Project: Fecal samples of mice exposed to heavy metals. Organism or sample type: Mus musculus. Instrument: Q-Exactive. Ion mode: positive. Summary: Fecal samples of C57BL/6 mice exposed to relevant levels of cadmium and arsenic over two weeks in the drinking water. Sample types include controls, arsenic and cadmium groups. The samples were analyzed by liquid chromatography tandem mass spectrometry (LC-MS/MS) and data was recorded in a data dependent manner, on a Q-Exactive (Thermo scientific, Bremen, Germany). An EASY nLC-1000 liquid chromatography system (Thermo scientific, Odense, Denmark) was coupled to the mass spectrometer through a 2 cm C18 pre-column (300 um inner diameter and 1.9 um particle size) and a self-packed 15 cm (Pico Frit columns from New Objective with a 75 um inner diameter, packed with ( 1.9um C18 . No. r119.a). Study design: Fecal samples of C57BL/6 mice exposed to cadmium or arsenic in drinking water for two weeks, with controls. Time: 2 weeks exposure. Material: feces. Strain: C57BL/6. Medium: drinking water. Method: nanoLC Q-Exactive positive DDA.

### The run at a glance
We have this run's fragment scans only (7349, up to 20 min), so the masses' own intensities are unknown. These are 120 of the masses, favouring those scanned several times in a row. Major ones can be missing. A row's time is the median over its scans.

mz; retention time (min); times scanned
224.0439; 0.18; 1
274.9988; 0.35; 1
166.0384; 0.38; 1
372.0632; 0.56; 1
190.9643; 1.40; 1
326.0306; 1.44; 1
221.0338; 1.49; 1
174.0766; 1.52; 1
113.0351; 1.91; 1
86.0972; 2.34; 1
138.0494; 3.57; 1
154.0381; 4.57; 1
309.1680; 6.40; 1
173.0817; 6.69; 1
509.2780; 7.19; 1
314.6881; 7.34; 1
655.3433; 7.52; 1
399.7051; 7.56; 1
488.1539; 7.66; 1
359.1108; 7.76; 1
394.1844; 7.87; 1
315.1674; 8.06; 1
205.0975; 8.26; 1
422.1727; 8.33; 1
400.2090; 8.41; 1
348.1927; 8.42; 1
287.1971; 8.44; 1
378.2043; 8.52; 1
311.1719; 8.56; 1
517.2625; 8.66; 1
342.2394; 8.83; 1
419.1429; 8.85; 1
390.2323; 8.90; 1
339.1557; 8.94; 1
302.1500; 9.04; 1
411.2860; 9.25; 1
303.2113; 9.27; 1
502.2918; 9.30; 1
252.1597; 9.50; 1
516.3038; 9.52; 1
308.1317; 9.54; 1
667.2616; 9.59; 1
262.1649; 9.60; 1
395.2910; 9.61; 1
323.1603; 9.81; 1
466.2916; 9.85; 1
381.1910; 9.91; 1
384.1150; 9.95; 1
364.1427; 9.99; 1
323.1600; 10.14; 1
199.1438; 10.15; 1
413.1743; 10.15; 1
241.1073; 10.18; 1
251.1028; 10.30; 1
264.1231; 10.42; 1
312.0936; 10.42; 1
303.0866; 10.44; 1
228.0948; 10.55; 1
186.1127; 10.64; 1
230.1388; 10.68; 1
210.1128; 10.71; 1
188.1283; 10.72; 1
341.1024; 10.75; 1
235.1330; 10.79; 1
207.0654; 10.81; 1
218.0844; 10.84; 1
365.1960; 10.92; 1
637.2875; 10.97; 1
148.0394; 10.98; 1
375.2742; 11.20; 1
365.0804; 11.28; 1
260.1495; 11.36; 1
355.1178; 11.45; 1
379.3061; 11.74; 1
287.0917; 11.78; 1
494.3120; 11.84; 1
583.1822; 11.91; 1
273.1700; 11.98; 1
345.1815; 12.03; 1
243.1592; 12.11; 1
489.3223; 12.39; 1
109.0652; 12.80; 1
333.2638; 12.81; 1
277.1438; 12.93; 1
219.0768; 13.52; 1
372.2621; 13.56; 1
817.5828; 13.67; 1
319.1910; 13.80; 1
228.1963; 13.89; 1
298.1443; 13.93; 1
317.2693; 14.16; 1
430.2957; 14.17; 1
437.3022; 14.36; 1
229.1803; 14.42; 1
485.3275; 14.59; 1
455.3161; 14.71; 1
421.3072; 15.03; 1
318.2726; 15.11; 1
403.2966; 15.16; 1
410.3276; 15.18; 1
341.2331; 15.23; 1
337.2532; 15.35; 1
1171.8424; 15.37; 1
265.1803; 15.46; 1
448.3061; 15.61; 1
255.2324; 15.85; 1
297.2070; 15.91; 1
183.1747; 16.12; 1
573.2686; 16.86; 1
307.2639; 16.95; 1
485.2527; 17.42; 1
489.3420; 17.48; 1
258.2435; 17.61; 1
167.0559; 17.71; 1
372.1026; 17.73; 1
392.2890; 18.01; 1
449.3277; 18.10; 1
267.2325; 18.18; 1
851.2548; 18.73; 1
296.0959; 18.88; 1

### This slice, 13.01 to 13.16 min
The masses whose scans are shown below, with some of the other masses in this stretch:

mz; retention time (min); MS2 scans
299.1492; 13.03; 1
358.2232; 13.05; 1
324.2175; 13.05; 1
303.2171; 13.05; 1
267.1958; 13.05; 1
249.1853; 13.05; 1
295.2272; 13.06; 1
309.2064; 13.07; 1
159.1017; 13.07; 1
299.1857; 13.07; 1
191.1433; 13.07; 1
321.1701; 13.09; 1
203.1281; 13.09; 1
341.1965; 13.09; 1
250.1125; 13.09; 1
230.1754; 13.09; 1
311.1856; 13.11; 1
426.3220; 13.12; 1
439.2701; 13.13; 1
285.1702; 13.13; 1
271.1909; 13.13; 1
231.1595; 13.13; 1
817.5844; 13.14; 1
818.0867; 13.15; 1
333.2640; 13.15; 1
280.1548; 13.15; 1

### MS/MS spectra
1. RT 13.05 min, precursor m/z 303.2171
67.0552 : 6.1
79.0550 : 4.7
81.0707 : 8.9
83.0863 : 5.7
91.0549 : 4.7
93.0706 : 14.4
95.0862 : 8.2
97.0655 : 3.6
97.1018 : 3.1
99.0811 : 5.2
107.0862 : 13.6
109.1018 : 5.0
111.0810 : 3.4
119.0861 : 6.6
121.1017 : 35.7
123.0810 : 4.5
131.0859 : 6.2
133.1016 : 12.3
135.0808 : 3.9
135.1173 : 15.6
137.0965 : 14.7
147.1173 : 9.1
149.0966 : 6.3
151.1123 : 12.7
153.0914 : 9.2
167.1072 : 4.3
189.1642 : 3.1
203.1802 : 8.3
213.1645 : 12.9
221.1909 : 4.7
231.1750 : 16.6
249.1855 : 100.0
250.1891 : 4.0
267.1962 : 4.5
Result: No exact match. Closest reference: 13,14-dihydro Prostaglandin F1-alpha, CCCCCC(O)CCC1C(O)CC(O)C1CCCCCCC(=O)O ([M+H]+ 359.2792), shifted by -56.0626 (-C4H8). (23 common, 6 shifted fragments) So [M+H]+ of C16H30O5. Treat the relationship as a lead only.
Assigned peaks:
- 267.1962 C16H27O3+
- 249.1855 C16H25O2+
- 231.1750 C16H23O+
- 213.1645 C16H21+
- 189.1642 C14H21+
- 147.1173 C11H15+
- 135.1173 C10H15+
- 133.1016 C10H13+
- 131.0859 C10H11+
- 121.1017 C9H13+
- 119.0861 C9H11+
- 109.1018 C8H13+
- 107.0862 C8H11+
- 99.0811 C6H11O+
- 97.1018 C7H13+
- 95.0862 C7H11+
- 93.0706 C7H9+
- 91.0549 C7H7+
- 83.0863 C6H11+
- 81.0707 C6H9+
- 79.0550 C6H7+
- 67.0552 C5H7+

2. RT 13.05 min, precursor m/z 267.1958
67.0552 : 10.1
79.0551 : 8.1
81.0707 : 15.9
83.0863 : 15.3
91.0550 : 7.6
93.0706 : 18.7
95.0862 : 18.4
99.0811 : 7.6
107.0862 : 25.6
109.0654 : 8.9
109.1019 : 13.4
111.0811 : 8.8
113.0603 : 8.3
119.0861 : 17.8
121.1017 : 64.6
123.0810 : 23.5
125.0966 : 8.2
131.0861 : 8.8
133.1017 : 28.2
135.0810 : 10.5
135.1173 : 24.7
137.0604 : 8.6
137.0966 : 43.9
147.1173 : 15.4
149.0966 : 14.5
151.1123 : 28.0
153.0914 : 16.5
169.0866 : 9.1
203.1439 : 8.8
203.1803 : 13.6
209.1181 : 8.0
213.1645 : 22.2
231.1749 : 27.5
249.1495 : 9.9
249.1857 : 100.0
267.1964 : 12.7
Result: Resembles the [M+H-2H2O]+ spectrum of FA 18:2;O3 (m/z 293.2111); the precursor differs by -C2H2. 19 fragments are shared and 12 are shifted. Ion formula C16H27O3+. The formula is firmer than the structure.
Assigned peaks:
- 267.1964 C16H27O3+ (precursor)
- 249.1857 C16H25O2+
- 231.1749 C16H23O+
- 213.1645 C16H21+
- 203.1803 C15H23+
- 151.1123 C10H15O+
- 149.0966 C10H13O+
- 147.1173 C11H15+
- 137.0966 C9H13O+
- 135.1173 C10H15+
- 135.0810 C9H11O+
- 133.1017 C10H13+
- 131.0861 C10H11+
- 125.0966 C8H13O+
- 123.0810 C8H11O+
- 121.1017 C9H13+
- 119.0861 C9H11+
- 111.0811 C7H11O+
- 109.1019 C8H13+
- 109.0654 C7H9O+
- 107.0862 C8H11+
- 99.0811 C6H11O+
- 95.0862 C7H11+
- 93.0706 C7H9+
- 91.0550 C7H7+
- 83.0863 C6H11+
- 81.0707 C6H9+
- 79.0551 C6H7+
- 67.0552 C5H7+

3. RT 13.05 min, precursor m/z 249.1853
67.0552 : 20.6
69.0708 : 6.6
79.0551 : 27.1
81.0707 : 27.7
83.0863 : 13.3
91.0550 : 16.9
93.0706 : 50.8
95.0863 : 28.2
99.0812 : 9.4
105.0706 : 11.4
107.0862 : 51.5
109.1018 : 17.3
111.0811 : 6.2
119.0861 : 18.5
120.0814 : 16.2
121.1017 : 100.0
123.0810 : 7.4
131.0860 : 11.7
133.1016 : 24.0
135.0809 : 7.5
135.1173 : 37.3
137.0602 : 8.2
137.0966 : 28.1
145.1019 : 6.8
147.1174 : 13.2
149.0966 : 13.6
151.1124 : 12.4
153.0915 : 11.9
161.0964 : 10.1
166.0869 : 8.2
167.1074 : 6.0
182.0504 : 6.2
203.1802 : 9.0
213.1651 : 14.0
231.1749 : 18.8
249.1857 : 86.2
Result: The ion is best explained as C16H25O2+.
Assigned peaks:
- 249.1857 C16H25O2+ (precursor)
- 231.1749 C16H23O+
- 213.1651 C16H21+
- 203.1802 C15H23+
- 167.1074 C10H15O2+
- 161.0964 C11H13O+
- 153.0915 C9H13O2+
- 151.1124 C10H15O+
- 149.0966 C10H13O+
- 147.1174 C11H15+
- 145.1019 C11H13+
- 137.0966 C9H13O+
- 137.0602 C8H9O2+
- 135.1173 C10H15+
- 135.0809 C9H11O+
- 133.1016 C10H13+
- 131.0860 C10H11+
- 123.0810 C8H11O+
- 121.1017 C9H13+
- 119.0861 C9H11+
- 111.0811 C7H11O+
- 109.1018 C8H13+
- 107.0862 C8H11+
- 105.0706 C8H9+
- 99.0812 C6H11O+
- 95.0863 C7H11+
- 93.0706 C7H9+
- 91.0550 C7H7+
- 83.0863 C6H11+
- 81.0707 C6H9+
- 79.0551 C6H7+
- 69.0708 C5H9+
- 67.0552 C5H7+

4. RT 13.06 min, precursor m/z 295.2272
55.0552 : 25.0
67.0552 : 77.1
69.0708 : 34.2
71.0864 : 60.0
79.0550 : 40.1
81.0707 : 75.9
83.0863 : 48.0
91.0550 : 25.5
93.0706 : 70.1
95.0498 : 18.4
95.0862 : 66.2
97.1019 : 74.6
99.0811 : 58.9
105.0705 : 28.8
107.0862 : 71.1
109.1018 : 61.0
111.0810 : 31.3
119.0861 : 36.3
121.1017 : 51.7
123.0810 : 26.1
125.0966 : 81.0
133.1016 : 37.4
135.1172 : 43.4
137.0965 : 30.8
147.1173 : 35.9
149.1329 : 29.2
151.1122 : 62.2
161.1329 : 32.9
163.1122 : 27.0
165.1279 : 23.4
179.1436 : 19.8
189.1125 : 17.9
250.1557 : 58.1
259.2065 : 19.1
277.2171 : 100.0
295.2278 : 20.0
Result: Ion formula C18H31O3+; adduct and structure open. Estimated probability 1.00.
Assigned peaks:
- 295.2278 C18H31O3+ (precursor)
- 277.2171 C18H29O2+
- 259.2065 C18H27O+
- 179.1436 C12H19O+
- 165.1279 C11H17O+
- 163.1122 C11H15O+
- 161.1329 C12H17+
- 151.1122 C10H15O+
- 149.1329 C11H17+
- 147.1173 C11H15+
- 137.0965 C9H13O+
- 135.1172 C10H15+
- 133.1016 C10H13+
- 125.0966 C8H13O+
- 123.0810 C8H11O+
- 121.1017 C9H13+
- 119.0861 C9H11+
- 111.0810 C7H11O+
- 109.1018 C8H13+
- 107.0862 C8H11+
- 105.0705 C8H9+
- 99.0811 C6H11O+
- 97.1019 C7H13+
- 95.0862 C7H11+
- 95.0498 C6H7O+
- 93.0706 C7H9+
- 91.0550 C7H7+
- 83.0863 C6H11+
- 81.0707 C6H9+
- 79.0550 C6H7+
- 71.0864 C5H11+
- 69.0708 C5H9+
- 67.0552 C5H7+
- 55.0552 C4H7+

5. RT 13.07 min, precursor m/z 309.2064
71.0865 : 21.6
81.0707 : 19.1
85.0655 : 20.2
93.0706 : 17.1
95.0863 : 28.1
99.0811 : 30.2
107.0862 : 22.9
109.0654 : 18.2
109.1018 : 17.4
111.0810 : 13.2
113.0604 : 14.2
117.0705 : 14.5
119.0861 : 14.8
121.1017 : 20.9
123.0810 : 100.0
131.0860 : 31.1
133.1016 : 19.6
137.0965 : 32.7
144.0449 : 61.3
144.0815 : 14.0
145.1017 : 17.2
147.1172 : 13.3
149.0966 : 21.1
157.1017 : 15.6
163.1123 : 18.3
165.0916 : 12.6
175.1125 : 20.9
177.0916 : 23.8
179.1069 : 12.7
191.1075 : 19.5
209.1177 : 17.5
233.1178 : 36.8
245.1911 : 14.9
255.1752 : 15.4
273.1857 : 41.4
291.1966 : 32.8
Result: Ion formula C18H29O4+; adduct and structure open. Estimated probability 0.96.
Assigned peaks:
- 291.1966 C18H27O3+
- 273.1857 C18H25O2+
- 255.1752 C18H23O+
- 245.1911 C17H25O+
- 209.1177 C12H17O3+
- 191.1075 C12H15O2+
- 179.1069 C11H15O2+
- 177.0916 C11H13O2+
- 175.1125 C12H15O+
- 165.0916 C10H13O2+
- 163.1123 C11H15O+
- 157.1017 C12H13+
- 149.0966 C10H13O+
- 147.1172 C11H15+
- 145.1017 C11H13+
- 137.0965 C9H13O+
- 133.1016 C10H13+
- 131.0860 C10H11+
- 123.0810 C8H11O+
- 121.1017 C9H13+
- 119.0861 C9H11+
- 117.0705 C9H9+
- 113.0604 C6H9O2+
- 111.0810 C7H11O+
- 109.1018 C8H13+
- 109.0654 C7H9O+
- 107.0862 C8H11+
- 99.0811 C6H11O+
- 95.0863 C7H11+
- 93.0706 C7H9+
- 85.0655 C5H9O+
- 81.0707 C6H9+
- 71.0865 C5H11+

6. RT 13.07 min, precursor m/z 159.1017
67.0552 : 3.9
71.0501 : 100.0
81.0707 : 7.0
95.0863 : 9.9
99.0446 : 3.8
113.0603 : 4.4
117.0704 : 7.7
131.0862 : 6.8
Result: Ion C8H15O3+, likely [M+H]+ of C8H14O3; structure open. Estimated probability 0.98.
Assigned peaks:
- 113.0603 C6H9O2+
- 95.0863 C7H11+
- 81.0707 C6H9+
- 71.0501 C4H7O+

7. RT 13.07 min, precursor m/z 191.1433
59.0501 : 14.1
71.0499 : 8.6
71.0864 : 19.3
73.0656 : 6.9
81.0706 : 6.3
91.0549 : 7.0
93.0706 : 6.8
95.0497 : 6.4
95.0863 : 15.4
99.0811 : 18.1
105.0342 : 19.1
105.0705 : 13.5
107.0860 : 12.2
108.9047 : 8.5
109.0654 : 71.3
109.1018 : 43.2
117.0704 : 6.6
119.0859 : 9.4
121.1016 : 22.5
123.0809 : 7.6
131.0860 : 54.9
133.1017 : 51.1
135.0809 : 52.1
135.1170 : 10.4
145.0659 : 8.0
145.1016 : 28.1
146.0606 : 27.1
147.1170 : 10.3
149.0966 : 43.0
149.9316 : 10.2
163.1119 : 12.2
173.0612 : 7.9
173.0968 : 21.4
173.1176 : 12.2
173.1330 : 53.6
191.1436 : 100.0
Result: Ion formula C13H19O+; adduct and structure open. Estimated probability 1.00.
Assigned peaks:
- 191.1436 C13H19O+ (precursor)
- 173.1330 C13H17+
- 163.1119 C11H15O+
- 149.0966 C10H13O+
- 147.1170 C11H15+
- 145.1016 C11H13+
- 135.1170 C10H15+
- 135.0809 C9H11O+
- 133.1017 C10H13+
- 131.0860 C10H11+
- 123.0809 C8H11O+
- 121.1016 C9H13+
- 119.0859 C9H11+
- 117.0704 C9H9+
- 109.1018 C8H13+
- 109.0654 C7H9O+
- 107.0860 C8H11+
- 105.0705 C8H9+
- 105.0342 C7H5O+
- 99.0811 C6H11O+
- 95.0863 C7H11+
- 95.0497 C6H7O+
- 93.0706 C7H9+
- 91.0549 C7H7+
- 81.0706 C6H9+
- 73.0656 C4H9O+
- 71.0864 C5H11+
- 71.0499 C4H7O+
- 59.0501 C3H7O+

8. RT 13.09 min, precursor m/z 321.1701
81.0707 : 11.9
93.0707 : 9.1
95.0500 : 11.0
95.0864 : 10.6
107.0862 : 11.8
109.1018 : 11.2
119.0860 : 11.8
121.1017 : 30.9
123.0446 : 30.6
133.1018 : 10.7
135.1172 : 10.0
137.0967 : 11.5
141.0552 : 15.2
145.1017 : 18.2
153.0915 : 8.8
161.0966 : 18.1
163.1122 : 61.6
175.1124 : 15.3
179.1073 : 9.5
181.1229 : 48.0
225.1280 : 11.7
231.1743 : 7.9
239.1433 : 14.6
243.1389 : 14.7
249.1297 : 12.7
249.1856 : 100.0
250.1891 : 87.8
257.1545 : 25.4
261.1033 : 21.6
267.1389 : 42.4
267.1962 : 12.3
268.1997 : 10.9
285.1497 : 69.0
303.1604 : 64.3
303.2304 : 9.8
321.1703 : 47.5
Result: Ion C18H25O5+, likely [M+H]+ of C18H24O5; structure open. Estimated probability 0.93.
Assigned peaks:
- 321.1703 C18H25O5+ (precursor)
- 303.1604 C18H23O4+
- 285.1497 C18H21O3+
- 267.1389 C18H19O2+
- 257.1545 C17H21O2+
- 249.1856 C16H25O2+
- 249.1297 C18H17O+
- 243.1389 C16H19O2+
- 239.1433 C17H19O+
- 231.1743 C16H23O+
- 225.1280 C16H17O+
- 181.1229 C11H17O2+
- 179.1073 C11H15O2+
- 175.1124 C12H15O+
- 163.1122 C11H15O+
- 161.0966 C11H13O+
- 153.0915 C9H13O2+
- 145.1017 C11H13+
- 141.0552 C7H9O3+
- 137.0967 C9H13O+
- 135.1172 C10H15+
- 133.1018 C10H13+
- 123.0446 C7H7O2+
- 121.1017 C9H13+
- 119.0860 C9H11+
- 109.1018 C8H13+
- 107.0862 C8H11+
- 95.0864 C7H11+
- 95.0500 C6H7O+
- 93.0707 C7H9+
- 81.0707 C6H9+

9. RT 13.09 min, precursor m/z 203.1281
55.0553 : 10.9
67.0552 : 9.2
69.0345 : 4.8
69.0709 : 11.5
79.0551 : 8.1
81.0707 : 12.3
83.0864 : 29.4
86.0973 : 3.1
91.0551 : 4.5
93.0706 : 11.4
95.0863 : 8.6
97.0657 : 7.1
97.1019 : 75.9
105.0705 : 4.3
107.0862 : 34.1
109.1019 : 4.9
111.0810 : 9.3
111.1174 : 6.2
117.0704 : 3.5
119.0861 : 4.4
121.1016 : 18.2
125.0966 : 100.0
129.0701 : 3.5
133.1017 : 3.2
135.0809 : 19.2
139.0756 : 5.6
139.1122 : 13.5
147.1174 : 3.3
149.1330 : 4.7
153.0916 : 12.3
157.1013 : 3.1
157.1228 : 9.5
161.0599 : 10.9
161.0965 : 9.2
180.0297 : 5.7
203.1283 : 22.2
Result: [M+H]+ of C10H18O4; best candidate, uncertain: COC(=O)CCCCCCCC(=O)O. Estimated probability 0.63.
Assigned peaks:
- 203.1283 C10H19O4+ (precursor)
- 157.1228 C9H17O2+
- 153.0916 C9H13O2+
- 139.1122 C9H15O+
- 139.0756 C8H11O2+
- 135.0809 C9H11O+
- 125.0966 C8H13O+
- 121.1016 C9H13+
- 119.0861 C9H11+
- 111.1174 C8H15+
- 111.0810 C7H11O+
- 109.1019 C8H13+
- 107.0862 C8H11+
- 105.0705 C8H9+
- 97.1019 C7H13+
- 97.0657 C6H9O+
- 95.0863 C7H11+
- 93.0706 C7H9+
- 91.0551 C7H7+
- 83.0864 C6H11+
- 81.0707 C6H9+
- 79.0551 C6H7+
- 69.0709 C5H9+
- 69.0345 C4H5O+
- 67.0552 C5H7+
- 55.0553 C4H7+
Chance of each structure for C10H18O4 [M+H]+:
- COC(=O)CCCCCCCC(=O)O 0.63
- Sebacic acid, O=C(O)CCCCCCCCC(=O)O 0.09
- other 0.28

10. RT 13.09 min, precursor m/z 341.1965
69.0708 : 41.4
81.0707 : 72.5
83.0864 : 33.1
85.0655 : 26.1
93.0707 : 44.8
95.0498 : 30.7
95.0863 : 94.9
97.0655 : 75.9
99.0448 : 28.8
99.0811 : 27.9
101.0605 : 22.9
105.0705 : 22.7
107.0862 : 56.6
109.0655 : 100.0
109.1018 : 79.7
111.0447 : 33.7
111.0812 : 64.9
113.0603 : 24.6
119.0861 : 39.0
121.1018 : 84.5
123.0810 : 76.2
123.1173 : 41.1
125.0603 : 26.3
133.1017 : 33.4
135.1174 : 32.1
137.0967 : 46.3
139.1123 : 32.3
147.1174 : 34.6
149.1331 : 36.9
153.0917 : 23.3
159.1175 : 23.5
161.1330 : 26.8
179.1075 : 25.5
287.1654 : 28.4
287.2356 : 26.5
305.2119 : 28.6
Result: Ion formula probably C18H29O6+. Estimated probability 0.80.
Assigned peaks:
- 287.1654 C18H23O3+
- 179.1075 C11H15O2+
- 161.1330 C12H17+
- 159.1175 C12H15+
- 153.0917 C9H13O2+
- 149.1331 C11H17+
- 147.1174 C11H15+
- 139.1123 C9H15O+
- 137.0967 C9H13O+
- 135.1174 C10H15+
- 133.1017 C10H13+
- 125.0603 C7H9O2+
- 123.1173 C9H15+
- 123.0810 C8H11O+
- 121.1018 C9H13+
- 119.0861 C9H11+
- 113.0603 C6H9O2+
- 111.0812 C7H11O+
- 111.0447 C6H7O2+
- 109.1018 C8H13+
- 109.0655 C7H9O+
- 107.0862 C8H11+
- 105.0705 C8H9+
- 101.0605 C5H9O2+
- 99.0811 C6H11O+
- 99.0448 C5H7O2+
- 97.0655 C6H9O+
- 95.0863 C7H11+
- 95.0498 C6H7O+
- 93.0707 C7H9+
- 85.0655 C5H9O+
- 83.0864 C6H11+
- 81.0707 C6H9+
- 69.0708 C5H9+

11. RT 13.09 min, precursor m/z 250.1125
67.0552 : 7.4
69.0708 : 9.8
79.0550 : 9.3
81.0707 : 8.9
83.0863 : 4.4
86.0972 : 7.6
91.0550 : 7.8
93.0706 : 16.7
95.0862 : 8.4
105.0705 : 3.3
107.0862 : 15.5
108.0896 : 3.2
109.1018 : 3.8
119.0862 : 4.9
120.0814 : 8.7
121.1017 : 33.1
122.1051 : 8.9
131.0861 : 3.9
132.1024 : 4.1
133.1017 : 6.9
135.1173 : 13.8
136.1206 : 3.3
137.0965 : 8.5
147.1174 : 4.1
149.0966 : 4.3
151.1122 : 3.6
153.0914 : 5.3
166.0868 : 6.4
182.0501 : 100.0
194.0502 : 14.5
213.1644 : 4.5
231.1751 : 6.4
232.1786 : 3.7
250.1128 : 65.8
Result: Tentatively N-(3-methylbut-2-enyl)-2-methylsulfanyl-7H-purin-6-amine, CSc1nc(NCC=C(C)C)c2[nH]cnc2n1 or a related isomer (C11H15N5S, [M+H]+). Estimated probability 0.50.
Assigned peaks:
- 250.1128 C11H16N5S+ (precursor)
- 194.0502 C7H8N5S+
- 182.0501 C6H8N5S+
- 120.0814 C8H10N+
- 107.0862 C8H11+
- 95.0862 C7H11+
- 93.0706 C7H9+
- 91.0550 C7H7+
- 86.0972 C5H12N+
- 83.0863 C6H11+
- 81.0707 C6H9+
- 79.0550 C6H7+
- 69.0708 C5H9+
- 67.0552 C5H7+
Chance of each structure for C11H15N5S [M+H]+:
- N-(3-methylbut-2-enyl)-2-methylsulfanyl-7H-purin-6-amine, CSc1nc(NCC=C(C)C)c2[nH]cnc2n1 0.41
- other 0.59

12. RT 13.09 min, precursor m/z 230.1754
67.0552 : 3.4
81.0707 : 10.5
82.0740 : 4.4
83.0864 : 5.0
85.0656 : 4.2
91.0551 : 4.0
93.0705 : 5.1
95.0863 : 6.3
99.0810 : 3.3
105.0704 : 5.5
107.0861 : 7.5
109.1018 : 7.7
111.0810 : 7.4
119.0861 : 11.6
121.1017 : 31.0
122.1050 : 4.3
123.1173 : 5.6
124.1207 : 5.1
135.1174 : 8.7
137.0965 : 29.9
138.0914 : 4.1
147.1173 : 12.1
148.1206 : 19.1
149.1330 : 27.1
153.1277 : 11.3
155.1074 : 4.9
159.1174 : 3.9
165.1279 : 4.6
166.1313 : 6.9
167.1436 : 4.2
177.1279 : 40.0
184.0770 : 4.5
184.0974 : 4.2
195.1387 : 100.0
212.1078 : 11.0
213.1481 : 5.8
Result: Ion C12H24NO3+, likely [M+NH4]+ of C12H20O3; structure open. Estimated probability 0.93. Class: Lactones.
Assigned peaks:
- 195.1387 C12H19O2+
- 177.1279 C12H17O+
- 167.1436 C11H19O+
- 165.1279 C11H17O+
- 155.1074 C9H15O2+
- 153.1277 C10H17O+
- 149.1330 C11H17+
- 147.1173 C11H15+
- 137.0965 C9H13O+
- 135.1174 C10H15+
- 123.1173 C9H15+
- 121.1017 C9H13+
- 119.0861 C9H11+
- 111.0810 C7H11O+
- 109.1018 C8H13+
- 107.0861 C8H11+
- 105.0704 C8H9+
- 95.0863 C7H11+
- 93.0705 C7H9+
- 85.0656 C5H9O+
- 83.0864 C6H11+
- 81.0707 C6H9+

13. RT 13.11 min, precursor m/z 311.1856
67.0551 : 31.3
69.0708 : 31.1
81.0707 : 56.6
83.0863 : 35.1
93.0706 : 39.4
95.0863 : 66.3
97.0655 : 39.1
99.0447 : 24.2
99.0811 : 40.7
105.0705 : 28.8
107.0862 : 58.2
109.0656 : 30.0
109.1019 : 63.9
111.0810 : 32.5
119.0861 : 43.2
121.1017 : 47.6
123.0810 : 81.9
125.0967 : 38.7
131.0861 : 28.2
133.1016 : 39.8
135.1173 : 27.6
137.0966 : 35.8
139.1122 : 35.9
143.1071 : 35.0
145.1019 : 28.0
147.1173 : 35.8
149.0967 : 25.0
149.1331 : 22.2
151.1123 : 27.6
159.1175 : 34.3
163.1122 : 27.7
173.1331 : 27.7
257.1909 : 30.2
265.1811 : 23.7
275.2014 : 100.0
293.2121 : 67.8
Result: Ion formula probably C17H27O5+. Estimated probability 0.78.
Assigned peaks:
- 265.1811 C16H25O3+
- 173.1331 C13H17+
- 163.1122 C11H15O+
- 159.1175 C12H15+
- 151.1123 C10H15O+
- 149.1331 C11H17+
- 149.0967 C10H13O+
- 147.1173 C11H15+
- 145.1019 C11H13+
- 143.1071 C8H15O2+
- 139.1122 C9H15O+
- 137.0966 C9H13O+
- 135.1173 C10H15+
- 133.1016 C10H13+
- 131.0861 C10H11+
- 125.0967 C8H13O+
- 123.0810 C8H11O+
- 121.1017 C9H13+
- 119.0861 C9H11+
- 111.0810 C7H11O+
- 109.1019 C8H13+
- 109.0656 C7H9O+
- 107.0862 C8H11+
- 105.0705 C8H9+
- 99.0811 C6H11O+
- 99.0447 C5H7O2+
- 97.0655 C6H9O+
- 95.0863 C7H11+
- 93.0706 C7H9+
- 83.0863 C6H11+
- 81.0707 C6H9+
- 69.0708 C5H9+
- 67.0551 C5H7+

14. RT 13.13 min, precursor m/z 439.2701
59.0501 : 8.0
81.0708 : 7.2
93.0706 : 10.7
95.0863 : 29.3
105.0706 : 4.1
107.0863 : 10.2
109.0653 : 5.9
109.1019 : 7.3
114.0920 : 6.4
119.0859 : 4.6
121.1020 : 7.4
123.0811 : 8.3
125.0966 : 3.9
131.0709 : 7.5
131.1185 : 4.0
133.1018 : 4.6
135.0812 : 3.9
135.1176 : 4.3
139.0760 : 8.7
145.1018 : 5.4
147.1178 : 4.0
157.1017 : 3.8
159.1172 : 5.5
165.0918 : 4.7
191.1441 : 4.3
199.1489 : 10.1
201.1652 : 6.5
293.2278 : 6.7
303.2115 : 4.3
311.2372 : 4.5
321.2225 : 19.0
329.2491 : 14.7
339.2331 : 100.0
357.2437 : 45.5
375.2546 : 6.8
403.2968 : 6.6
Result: Ion C24H39O7+, likely [M+H]+ of C24H38O7; structure open. Estimated probability 0.90.
Assigned peaks:
- 375.2546 C23H35O4+
- 357.2437 C23H33O3+
- 339.2331 C23H31O2+
- 329.2491 C22H33O2+
- 321.2225 C23H29O+
- 311.2372 C22H31O+
- 303.2115 C23H27+
- 293.2278 C22H29+
- 201.1652 C15H21+
- 199.1489 C15H19+
- 191.1441 C13H19O+
- 165.0918 C10H13O2+
- 159.1172 C12H15+
- 147.1178 C11H15+
- 145.1018 C11H13+
- 139.0760 C8H11O2+
- 135.1176 C10H15+
- 133.1018 C10H13+
- 131.0709 C6H11O3+
- 123.0811 C8H11O+
- 121.1020 C9H13+
- 119.0859 C9H11+
- 109.1019 C8H13+
- 109.0653 C7H9O+
- 107.0863 C8H11+
- 105.0706 C8H9+
- 95.0863 C7H11+
- 93.0706 C7H9+
- 81.0708 C6H9+
- 59.0501 C3H7O+

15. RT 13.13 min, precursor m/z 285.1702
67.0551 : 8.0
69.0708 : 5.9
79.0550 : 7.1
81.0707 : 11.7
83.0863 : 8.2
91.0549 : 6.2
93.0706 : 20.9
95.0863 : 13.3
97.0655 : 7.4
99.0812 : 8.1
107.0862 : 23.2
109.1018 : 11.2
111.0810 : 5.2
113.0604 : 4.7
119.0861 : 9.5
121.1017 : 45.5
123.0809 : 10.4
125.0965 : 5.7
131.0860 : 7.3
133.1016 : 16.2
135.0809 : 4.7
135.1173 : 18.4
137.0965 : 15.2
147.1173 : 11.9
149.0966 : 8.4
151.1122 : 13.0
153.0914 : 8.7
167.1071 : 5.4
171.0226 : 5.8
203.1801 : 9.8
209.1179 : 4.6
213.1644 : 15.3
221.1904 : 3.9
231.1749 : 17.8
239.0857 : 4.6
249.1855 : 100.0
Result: Ion formula probably C15H25O5+. Estimated probability 0.57.
Assigned peaks:
- 209.1179 C12H17O3+
- 167.1071 C10H15O2+
- 153.0914 C9H13O2+
- 151.1122 C10H15O+
- 149.0966 C10H13O+
- 147.1173 C11H15+
- 137.0965 C9H13O+
- 135.1173 C10H15+
- 135.0809 C9H11O+
- 133.1016 C10H13+
- 131.0860 C10H11+
- 125.0965 C8H13O+
- 123.0809 C8H11O+
- 121.1017 C9H13+
- 119.0861 C9H11+
- 113.0604 C6H9O2+
- 111.0810 C7H11O+
- 109.1018 C8H13+
- 107.0862 C8H11+
- 99.0812 C6H11O+
- 97.0655 C6H9O+
- 95.0863 C7H11+
- 93.0706 C7H9+
- 91.0549 C7H7+
- 83.0863 C6H11+
- 81.0707 C6H9+
- 79.0550 C6H7+
- 69.0708 C5H9+
- 67.0551 C5H7+

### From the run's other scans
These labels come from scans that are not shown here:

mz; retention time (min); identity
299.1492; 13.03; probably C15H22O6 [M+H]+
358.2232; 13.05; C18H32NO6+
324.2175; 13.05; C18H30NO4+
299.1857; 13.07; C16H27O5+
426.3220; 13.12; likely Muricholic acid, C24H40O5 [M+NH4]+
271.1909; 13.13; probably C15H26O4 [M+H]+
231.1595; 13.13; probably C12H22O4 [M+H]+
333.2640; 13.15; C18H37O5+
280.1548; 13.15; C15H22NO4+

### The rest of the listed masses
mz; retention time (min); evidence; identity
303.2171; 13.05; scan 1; probably C16H30O5 [M+H]+
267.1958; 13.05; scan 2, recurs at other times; C16H27O3+ (perhaps background, or a peak's tail)
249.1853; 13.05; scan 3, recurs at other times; C16H25O2+ (perhaps background, or a peak's tail)
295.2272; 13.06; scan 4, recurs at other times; C18H31O3+ (perhaps background, or a peak's tail)
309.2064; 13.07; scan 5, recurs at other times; C18H29O4+ (perhaps background, or a peak's tail)
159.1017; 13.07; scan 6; probably C8H14O3 [M+H]+
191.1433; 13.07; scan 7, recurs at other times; C13H19O+ (perhaps background, or a peak's tail)
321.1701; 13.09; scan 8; probably C18H24O5 [M+H]+
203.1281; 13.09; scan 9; tentatively COC(=O)CCCCCCCC(=O)O, C10H18O4 [M+H]+
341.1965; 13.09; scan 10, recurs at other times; tentatively C18H29O6+ (perhaps background, or a peak's tail)
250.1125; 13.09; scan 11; tentatively N-(3-methylbut-2-enyl)-2-methylsulfanyl-7H-purin-6-amine or an isomer, C11H15N5S [M+H]+
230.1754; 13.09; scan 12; probably C12H20O3 [M+NH4]+
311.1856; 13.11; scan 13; tentatively C17H27O5+
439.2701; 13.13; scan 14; probably C24H38O7 [M+H]+
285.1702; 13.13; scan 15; tentatively C15H25O5+
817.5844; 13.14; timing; probably [2M+H]+ of the molecule that gives 426.3220 (likely Muricholic acid)
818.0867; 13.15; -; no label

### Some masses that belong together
- At 13.12 min, 2 masses probably come from one molecule, likely Muricholic acid (C24H40O5): 426.3220 [M+NH4]+ and 817.5844 [2M+H]+.